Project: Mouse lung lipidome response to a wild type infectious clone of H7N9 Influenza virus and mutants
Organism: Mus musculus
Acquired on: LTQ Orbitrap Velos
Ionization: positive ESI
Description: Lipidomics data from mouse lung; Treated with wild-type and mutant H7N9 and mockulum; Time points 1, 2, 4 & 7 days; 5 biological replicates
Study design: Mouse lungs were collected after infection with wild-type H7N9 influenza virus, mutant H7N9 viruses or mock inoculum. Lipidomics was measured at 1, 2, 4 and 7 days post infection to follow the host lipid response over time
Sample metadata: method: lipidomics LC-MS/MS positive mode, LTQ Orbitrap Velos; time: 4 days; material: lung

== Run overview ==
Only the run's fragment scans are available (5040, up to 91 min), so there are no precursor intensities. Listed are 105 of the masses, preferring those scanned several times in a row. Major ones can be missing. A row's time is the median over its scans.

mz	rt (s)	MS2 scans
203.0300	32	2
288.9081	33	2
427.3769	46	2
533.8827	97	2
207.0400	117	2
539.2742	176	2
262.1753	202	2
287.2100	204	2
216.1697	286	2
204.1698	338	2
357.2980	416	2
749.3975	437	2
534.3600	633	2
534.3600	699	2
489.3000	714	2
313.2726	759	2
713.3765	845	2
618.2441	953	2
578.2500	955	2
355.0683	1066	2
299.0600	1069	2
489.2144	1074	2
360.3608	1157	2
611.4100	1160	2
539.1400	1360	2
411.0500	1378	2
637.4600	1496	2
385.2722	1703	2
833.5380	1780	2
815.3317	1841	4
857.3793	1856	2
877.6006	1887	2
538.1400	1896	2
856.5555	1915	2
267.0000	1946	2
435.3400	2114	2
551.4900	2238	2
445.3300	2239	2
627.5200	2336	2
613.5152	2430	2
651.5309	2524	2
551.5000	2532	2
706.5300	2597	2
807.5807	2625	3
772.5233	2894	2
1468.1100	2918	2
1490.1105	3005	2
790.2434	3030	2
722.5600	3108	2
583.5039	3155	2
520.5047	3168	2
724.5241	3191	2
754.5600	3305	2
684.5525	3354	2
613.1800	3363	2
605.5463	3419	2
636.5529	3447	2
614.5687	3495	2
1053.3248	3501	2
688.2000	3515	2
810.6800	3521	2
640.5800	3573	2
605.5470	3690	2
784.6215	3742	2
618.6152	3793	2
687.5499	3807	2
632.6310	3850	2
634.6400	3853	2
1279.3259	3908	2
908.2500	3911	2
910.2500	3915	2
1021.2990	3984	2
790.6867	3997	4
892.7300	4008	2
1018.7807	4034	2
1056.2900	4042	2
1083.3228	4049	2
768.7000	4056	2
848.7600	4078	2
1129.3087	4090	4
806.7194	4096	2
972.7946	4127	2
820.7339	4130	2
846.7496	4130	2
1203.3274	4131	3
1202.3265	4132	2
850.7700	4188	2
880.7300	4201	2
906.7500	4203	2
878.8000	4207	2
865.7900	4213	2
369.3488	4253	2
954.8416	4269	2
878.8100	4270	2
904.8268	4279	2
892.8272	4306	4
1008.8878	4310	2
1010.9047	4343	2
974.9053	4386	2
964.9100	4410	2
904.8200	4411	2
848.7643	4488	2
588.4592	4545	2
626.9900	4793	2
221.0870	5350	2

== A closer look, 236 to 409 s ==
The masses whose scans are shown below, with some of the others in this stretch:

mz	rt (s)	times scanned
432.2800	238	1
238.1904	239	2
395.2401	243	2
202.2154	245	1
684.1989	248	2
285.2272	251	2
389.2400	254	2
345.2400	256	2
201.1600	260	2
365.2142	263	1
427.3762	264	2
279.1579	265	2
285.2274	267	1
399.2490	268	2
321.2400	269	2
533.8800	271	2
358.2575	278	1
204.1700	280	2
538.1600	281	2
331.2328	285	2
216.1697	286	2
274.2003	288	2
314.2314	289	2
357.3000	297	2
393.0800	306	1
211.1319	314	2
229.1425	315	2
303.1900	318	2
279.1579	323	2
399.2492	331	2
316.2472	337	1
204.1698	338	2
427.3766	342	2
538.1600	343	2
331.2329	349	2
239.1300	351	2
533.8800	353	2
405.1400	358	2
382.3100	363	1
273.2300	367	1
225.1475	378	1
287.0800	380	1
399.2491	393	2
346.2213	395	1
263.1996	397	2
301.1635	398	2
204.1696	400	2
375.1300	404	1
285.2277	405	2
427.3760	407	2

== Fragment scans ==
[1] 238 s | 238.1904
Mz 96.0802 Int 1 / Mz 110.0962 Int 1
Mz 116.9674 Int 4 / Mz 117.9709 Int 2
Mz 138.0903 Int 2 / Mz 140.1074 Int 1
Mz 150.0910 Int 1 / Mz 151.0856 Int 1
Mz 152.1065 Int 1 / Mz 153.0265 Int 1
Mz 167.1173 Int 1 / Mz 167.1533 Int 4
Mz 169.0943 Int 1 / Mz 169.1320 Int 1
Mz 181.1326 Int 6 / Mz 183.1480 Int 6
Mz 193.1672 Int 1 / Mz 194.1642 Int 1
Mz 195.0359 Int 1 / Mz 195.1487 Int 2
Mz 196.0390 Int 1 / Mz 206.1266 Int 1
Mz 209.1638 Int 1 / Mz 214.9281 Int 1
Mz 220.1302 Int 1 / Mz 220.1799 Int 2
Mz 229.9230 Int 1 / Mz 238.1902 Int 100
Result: Ion formula probably C13H24N3O+.
Fragment ions:
  238.1902: precursor
  220.1799: C13H22N3+ loss of H2O
  209.1638: C12H21N2O+ loss of CH3N
  195.1487: C11H19N2O+ loss of C2H5N
  194.1642: C11H20N3+ loss of C2H4O
  183.1480: C10H19N2O+ loss of C3H5N
  181.1326: C10H17N2O+ loss of C3H7N
  169.1320: C9H17N2O+ loss of C4H7N
  167.1533: C10H19N2+ loss of C3H5NO
  167.1173: C9H15N2O+ loss of C4H9N
  152.1065: C9H14NO+ loss of C4H10N2
  151.0856: C8H11N2O+ loss of C5H13N
  150.0910: C9H12NO+ loss of C4H12N2
  140.1074: C8H14NO+ loss of C5H10N2
  138.0903: C8H12NO+
  110.0962: C7H12N+
  96.0802: C6H10N+
Candidates for C13H23N3O [M+H]+, with the chance of each:
  CC(C)CC12CN3CCN(CC(C3)C1=NO)C2: 10%
  none of these: 90%

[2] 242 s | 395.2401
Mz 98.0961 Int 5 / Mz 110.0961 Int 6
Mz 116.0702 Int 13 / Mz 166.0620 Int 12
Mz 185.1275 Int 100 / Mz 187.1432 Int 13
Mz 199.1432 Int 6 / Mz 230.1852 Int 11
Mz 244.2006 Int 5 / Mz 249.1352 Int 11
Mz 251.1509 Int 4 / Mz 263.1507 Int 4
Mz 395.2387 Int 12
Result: Small ions: 116.0702 C5H10NO2+, 110.0961 C7H12N+, 98.0961 C6H12N+.

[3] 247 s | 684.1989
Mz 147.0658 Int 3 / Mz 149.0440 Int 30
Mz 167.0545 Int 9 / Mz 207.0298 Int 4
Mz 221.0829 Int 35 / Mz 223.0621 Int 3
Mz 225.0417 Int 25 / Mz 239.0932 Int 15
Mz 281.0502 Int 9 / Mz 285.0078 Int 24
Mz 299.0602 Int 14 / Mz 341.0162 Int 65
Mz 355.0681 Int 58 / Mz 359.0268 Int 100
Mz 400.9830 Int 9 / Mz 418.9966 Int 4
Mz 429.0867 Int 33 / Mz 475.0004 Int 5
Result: Reads as siloxane background ion.

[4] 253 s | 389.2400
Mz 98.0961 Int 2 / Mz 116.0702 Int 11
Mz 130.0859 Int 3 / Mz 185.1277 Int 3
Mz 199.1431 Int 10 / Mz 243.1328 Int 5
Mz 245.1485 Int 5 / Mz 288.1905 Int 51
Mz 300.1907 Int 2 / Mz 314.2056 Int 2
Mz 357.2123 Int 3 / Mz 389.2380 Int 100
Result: Small ions: 130.0859 C6H12NO2+, 116.0702 C5H10NO2+.

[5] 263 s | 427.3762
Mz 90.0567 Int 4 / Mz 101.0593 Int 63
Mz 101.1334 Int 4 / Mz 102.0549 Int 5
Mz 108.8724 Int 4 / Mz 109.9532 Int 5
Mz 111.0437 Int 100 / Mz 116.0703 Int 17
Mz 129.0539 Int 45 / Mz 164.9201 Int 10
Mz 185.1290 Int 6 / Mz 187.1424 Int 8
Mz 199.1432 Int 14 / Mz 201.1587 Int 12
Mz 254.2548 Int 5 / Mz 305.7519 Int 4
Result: Small ions: 116.0703 C5H10NO2+, 111.0437 C6H7O2+, 102.0549 C4H8NO2+, 101.0593 C5H9O2+.

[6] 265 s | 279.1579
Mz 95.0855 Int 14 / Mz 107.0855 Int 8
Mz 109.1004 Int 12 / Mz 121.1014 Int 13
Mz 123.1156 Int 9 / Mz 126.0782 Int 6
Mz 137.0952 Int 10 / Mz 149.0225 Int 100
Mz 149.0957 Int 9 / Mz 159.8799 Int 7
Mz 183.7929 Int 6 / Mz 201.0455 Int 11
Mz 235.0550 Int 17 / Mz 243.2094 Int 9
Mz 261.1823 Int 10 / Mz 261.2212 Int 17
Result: Likely formula C16H22O4 ([M+H]+, ion C16H23O4+). Class: Benzene and substituted derivatives.
Fragment ions:
  149.0957: C10H13O+
  149.0225: C8H5O3+
  137.0952: C9H13O+
  123.1156: C9H15+
  121.1014: C9H13+
  109.1004: C8H13+
  107.0855: C8H11+
  95.0855: C7H11+
Candidates for C16H22O4 [M+H]+, with the chance of each:
  Dibutyl phthalate, CCCCOC(=O)c1ccccc1C(=O)OCCCC: 11%
  Diisobutyl phthalate, CC(C)COC(=O)c1ccccc1C(=O)OCC(C)C: 4%
  none of these: 85%

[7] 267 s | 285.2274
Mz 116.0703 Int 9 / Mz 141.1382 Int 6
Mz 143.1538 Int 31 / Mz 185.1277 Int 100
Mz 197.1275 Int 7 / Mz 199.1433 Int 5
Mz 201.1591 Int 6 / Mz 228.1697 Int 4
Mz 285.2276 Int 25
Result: Formula candidates: C14H29N4O2+ 0.70. If right, neutral C14H28N4O2, [M+H]+. If C14H29N4O2+: assigned ions: 201.1591 C10H21N2O2+, 199.1433 C10H19N2O2+, 197.1275 C10H17N2O2+, 185.1277 C9H17N2O2+, 143.1538 C8H19N2+, 141.1382 C8H17N2+, 116.0703 C5H10NO2+.

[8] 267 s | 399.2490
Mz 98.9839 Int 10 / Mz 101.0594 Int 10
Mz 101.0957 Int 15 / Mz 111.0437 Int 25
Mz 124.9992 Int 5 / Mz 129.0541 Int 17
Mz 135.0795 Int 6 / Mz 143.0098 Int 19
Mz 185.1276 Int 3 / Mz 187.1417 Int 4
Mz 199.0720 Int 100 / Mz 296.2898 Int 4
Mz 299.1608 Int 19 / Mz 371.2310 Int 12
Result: Likely Tri(butoxyethyl)phosphate, CCCCOCCOP(=O)(OCCOCCCC)OCCOCCCC or a close isomer (C18H39O7P, [M+H]+). Class: Organic phosphoric acids and derivatives.
Fragment ions:
  299.1608: C12H28O6P+
  199.0720: C6H16O5P+
  143.0098: C2H8O5P+
  135.0795: C9H11O+
  129.0541: C6H9O3+
  124.9992: C2H6O4P+
  111.0437: C6H7O2+
  101.0957: C6H13O+
  101.0594: C5H9O2+
  98.9839: H4O4P+
Candidates for C18H39O7P [M+H]+, with the chance of each:
  Tri(butoxyethyl)phosphate, CCCCOCCOP(=O)(OCCOCCCC)OCCOCCCC: 44%
  none of these: 56%

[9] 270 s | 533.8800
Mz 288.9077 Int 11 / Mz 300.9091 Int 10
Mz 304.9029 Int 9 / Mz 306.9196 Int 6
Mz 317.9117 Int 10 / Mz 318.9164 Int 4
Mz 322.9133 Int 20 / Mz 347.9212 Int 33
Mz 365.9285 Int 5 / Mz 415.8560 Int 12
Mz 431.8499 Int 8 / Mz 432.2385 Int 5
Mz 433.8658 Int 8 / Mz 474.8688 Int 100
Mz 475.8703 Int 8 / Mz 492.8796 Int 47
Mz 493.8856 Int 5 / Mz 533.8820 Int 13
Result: Reads as inorganic or metal-containing ion.

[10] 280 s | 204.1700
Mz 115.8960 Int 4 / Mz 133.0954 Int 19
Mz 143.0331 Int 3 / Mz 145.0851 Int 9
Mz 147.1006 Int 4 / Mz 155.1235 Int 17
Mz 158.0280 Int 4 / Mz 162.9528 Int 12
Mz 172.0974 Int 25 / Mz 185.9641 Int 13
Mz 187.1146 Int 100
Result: Ion formula C9H22N3O2+; adduct and structure open. This scan alone may not settle the call. Some main peaks are unassigned, so the spectrum may be mixed.

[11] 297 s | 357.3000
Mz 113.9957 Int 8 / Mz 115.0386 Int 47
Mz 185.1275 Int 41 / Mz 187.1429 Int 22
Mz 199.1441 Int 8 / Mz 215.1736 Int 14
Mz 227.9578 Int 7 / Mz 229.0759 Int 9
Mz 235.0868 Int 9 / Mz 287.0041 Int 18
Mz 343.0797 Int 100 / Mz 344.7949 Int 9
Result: Ion formula probably C21H41O4+. This scan alone may not settle the call.

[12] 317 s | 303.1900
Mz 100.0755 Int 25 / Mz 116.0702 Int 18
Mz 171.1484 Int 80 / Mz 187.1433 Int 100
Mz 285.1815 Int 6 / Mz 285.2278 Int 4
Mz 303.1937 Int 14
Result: Formula C14H26N2O5 ([M+H]+), rings plus double bonds: 3. No structure assigned.
Fragment ions:
  303.1937: precursor
  187.1433: C9H19N2O2+
  171.1484: C9H19N2O+
  116.0702: C5H10NO2+
  100.0755: C5H10NO+

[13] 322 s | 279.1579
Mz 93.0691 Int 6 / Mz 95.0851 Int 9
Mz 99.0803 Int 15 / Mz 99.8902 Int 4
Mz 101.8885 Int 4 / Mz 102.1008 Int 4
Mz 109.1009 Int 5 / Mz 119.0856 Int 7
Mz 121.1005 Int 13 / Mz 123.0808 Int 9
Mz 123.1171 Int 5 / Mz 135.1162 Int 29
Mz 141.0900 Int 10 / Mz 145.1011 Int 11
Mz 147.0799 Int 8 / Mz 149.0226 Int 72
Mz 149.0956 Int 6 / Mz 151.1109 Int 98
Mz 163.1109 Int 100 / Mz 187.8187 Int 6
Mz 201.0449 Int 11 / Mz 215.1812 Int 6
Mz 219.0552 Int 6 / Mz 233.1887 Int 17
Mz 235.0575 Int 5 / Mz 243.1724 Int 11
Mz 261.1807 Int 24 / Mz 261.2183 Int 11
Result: Likely formula C16H22O4 ([M+H]+, ion C16H23O4+). Class: Benzene and substituted derivatives.
Fragment ions:
  163.1109: C11H15O+
  151.1109: C10H15O+
  149.0956: C10H13O+
  149.0226: C8H5O3+
  147.0799: C10H11O+
  145.1011: C11H13+
  141.0900: C8H13O2+
  135.1162: C10H15+
  123.1171: C9H15+
  123.0808: C8H11O+
  121.1005: C9H13+
  119.0856: C9H11+
  109.1009: C8H13+
  99.0803: C6H11O+
  95.0851: C7H11+
  93.0691: C7H9+

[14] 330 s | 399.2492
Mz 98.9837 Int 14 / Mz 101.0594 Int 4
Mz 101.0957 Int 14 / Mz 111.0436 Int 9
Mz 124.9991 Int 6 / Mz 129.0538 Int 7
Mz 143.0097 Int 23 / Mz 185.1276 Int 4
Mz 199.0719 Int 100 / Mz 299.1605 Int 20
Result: Tentative: Tri(butoxyethyl)phosphate (C18H39O7P, [M+H]+), CCCCOCCOP(=O)(OCCOCCCC)OCCOCCCC, or a close isomer.
Fragment ions:
  299.1605: C12H28O6P+
  199.0719: C6H16O5P+
  143.0097: C2H8O5P+
  124.9991: C2H6O4P+
  101.0957: C6H13O+
  98.9837: H4O4P+

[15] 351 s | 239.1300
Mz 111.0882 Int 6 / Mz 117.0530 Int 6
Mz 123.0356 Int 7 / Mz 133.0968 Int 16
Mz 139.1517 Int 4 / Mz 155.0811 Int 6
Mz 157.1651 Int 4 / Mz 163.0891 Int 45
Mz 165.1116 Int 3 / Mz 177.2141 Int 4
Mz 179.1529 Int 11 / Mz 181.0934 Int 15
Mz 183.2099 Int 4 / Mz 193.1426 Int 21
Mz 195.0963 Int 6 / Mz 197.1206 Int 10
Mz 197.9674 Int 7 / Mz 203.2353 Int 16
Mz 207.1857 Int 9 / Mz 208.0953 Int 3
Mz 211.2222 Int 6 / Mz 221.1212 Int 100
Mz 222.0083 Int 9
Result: Mass differences fit C2H2O to 197.1206.

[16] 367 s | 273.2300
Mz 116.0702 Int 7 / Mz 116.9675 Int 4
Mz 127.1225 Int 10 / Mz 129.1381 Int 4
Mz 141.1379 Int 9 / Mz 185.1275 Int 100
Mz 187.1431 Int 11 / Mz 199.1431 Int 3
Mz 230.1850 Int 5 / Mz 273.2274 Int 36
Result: Likely formula C13H28N4O2 ([M+H]+, ion C13H29N4O2+).
Fragment ions:
  273.2274: precursor
  230.1850: C11H24N3O2+ loss of C2H5N
  187.1431: C9H19N2O2+ loss of C4H10N2
  185.1275: C9H17N2O2+ loss of C4H12N2
  141.1379: C8H17N2+
  127.1225: C7H15N2+
  116.0702: C5H10NO2+

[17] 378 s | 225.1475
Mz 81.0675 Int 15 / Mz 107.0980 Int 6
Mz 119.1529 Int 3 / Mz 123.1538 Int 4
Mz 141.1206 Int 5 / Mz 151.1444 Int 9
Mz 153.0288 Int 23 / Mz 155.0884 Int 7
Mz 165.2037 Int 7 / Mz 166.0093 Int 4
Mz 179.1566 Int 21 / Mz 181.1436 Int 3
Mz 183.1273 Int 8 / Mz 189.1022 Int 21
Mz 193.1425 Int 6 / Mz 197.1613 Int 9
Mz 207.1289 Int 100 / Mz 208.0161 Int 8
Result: Ion formula probably C13H21O3+. The call may need more than this one scan. Some main peaks are unassigned, so the spectrum may be mixed.

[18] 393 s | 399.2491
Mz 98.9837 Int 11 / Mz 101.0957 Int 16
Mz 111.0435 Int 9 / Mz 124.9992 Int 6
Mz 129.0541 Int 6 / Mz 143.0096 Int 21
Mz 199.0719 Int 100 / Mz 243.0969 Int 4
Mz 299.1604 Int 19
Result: Level 3: C18H39O7P | [M+H]+ | Tri(butoxyethyl)phosphate or isomer | C(COP(=O)(OCCOCCCC)OCCOCCCC)OCCCC. (Organic phosphoric acids and derivatives).
Fragment ions:
  299.1604: C12H28O6P+
  199.0719: C6H16O5P+
  143.0096: C2H8O5P+
  124.9992: C2H6O4P+
  101.0957: C6H13O+
  98.9837: H4O4P+

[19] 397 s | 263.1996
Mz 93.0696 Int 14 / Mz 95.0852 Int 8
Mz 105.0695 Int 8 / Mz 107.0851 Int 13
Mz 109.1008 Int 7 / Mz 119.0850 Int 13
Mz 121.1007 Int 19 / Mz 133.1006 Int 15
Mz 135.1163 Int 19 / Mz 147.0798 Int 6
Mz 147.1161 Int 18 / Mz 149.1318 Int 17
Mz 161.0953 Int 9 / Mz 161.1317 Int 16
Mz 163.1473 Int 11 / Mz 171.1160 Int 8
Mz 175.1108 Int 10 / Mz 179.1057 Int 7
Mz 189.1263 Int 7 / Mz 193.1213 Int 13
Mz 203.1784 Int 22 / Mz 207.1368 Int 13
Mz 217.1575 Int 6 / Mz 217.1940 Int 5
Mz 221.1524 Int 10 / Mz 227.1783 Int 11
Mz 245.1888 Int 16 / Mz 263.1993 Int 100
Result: Ion formula C17H27O2+; adduct and structure open.
Fragment ions:
  263.1993: precursor
  245.1888: C17H25O+ loss of H2O
  227.1783: C17H23+ loss of 2 H2O
  221.1524: C14H21O2+ loss of C3H6
  217.1940: C16H25+ loss of CH2O2
  217.1575: C15H21O+ loss of C2H6O
  207.1368: C13H19O2+ loss of C4H8
  203.1784: C15H23+ loss of C2H4O2
  193.1213: C12H17O2+ loss of C5H10
  189.1263: C13H17O+ loss of C4H10O
  179.1057: C11H15O2+ loss of C6H12
  175.1108: C12H15O+ loss of C5H12O
  163.1473: C12H19+
  161.1317: C12H17+
  161.0953: C11H13O+
  149.1318: C11H17+
  147.1161: C11H15+
  147.0798: C10H11O+
  135.1163: C10H15+
  133.1006: C10H13+
  121.1007: C9H13+
  119.0850: C9H11+
  109.1008: C8H13+
  107.0851: C8H11+
  105.0695: C8H9+
  95.0852: C7H11+
  93.0696: C7H9+

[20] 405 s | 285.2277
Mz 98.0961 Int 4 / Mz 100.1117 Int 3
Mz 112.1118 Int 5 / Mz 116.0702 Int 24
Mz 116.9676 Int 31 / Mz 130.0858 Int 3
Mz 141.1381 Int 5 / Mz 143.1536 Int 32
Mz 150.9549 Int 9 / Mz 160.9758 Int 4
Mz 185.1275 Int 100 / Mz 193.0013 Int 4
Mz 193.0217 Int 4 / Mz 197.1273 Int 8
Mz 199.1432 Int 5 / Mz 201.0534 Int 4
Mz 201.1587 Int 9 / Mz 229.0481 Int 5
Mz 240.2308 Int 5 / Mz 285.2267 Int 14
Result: Small ions: 143.1536 C8H19N2+, 141.1381 C8H17N2+, 116.0702 C5H10NO2+.

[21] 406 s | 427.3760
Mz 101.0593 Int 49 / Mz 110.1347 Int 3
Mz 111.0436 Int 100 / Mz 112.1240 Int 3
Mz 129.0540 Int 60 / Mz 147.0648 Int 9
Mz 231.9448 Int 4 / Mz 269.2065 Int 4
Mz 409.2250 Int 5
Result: Likely formula C26H50O4 ([M+H]+, ion C26H51O4+). Class: Fatty Acyls.
Fragment ions:
  147.0648: C6H11O4+
  129.0540: C6H9O3+
  111.0436: C6H7O2+
  101.0593: C5H9O2+
Candidates for C26H50O4 [M+H]+, with the chance of each:
  bis(8-methylnonyl) hexanedioate, CC(C)CCCCCCCOC(=O)CCCCC(=O)OCCCCCCCC(C)C: 21%
  didecyl hexanedioate, CCCCCCCCCCOC(=O)CCCCC(=O)OCCCCCCCCCC: 8%
  bis(5-methyl-2-propan-2-ylhexyl) hexanedioate, CC(C)CCC(COC(=O)CCCCC(=O)OCC(CCC(C)C)C(C)C)C(C)C: 3%
  none of these: 68%

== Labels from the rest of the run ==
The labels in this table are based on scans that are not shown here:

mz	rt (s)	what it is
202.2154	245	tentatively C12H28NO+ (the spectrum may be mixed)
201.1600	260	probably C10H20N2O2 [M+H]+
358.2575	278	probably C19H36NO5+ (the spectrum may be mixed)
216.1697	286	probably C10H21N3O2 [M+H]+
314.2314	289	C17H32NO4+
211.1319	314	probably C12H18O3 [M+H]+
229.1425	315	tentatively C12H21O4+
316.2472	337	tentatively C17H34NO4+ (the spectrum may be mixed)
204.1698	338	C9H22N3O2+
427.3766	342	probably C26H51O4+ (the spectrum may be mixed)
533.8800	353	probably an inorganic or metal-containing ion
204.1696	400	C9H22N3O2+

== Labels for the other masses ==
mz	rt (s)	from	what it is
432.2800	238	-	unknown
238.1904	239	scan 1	tentatively C13H24N3O+
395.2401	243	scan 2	unknown
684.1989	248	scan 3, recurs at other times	probably a siloxane background ion (perhaps background, or a peak's tail)
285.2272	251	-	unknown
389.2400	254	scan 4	unknown
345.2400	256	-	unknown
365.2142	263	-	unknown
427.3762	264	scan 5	unknown
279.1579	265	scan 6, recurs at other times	probably C16H22O4 [M+H]+ (perhaps background, or a peak's tail)
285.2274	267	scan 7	unknown
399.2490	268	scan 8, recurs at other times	likely Tri(butoxyethyl)phosphate or an isomer, C18H39O7P [M+H]+, usually a lab contaminant (perhaps background, or a peak's tail)
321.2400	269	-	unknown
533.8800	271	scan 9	probably an inorganic or metal-containing ion
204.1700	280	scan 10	probably C9H22N3O2+ (the spectrum may be mixed)
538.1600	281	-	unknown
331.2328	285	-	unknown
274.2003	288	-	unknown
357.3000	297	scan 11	tentatively C21H41O4+
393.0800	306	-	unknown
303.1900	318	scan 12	probably C14H26N2O5 [M+H]+
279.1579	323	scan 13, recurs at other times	probably C16H22O4 [M+H]+ (perhaps background, or a peak's tail)
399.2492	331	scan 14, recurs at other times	tentatively Tri(butoxyethyl)phosphate or an isomer, C18H39O7P [M+H]+, usually a lab contaminant (perhaps background, or a peak's tail)
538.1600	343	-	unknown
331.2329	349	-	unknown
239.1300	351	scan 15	unknown
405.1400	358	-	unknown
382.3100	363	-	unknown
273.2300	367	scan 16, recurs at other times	probably C13H28N4O2 [M+H]+ (perhaps background, or a peak's tail)
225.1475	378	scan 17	tentatively C13H21O3+ (the spectrum may be mixed)
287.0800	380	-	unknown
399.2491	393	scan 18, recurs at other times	tentatively Tri(butoxyethyl)phosphate or an isomer, C18H39O7P [M+H]+, usually a lab contaminant (perhaps background, or a peak's tail)
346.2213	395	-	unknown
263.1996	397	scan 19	C17H27O2+
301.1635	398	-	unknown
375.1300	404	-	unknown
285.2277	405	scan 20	unknown
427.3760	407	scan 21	probably C26H50O4 [M+H]+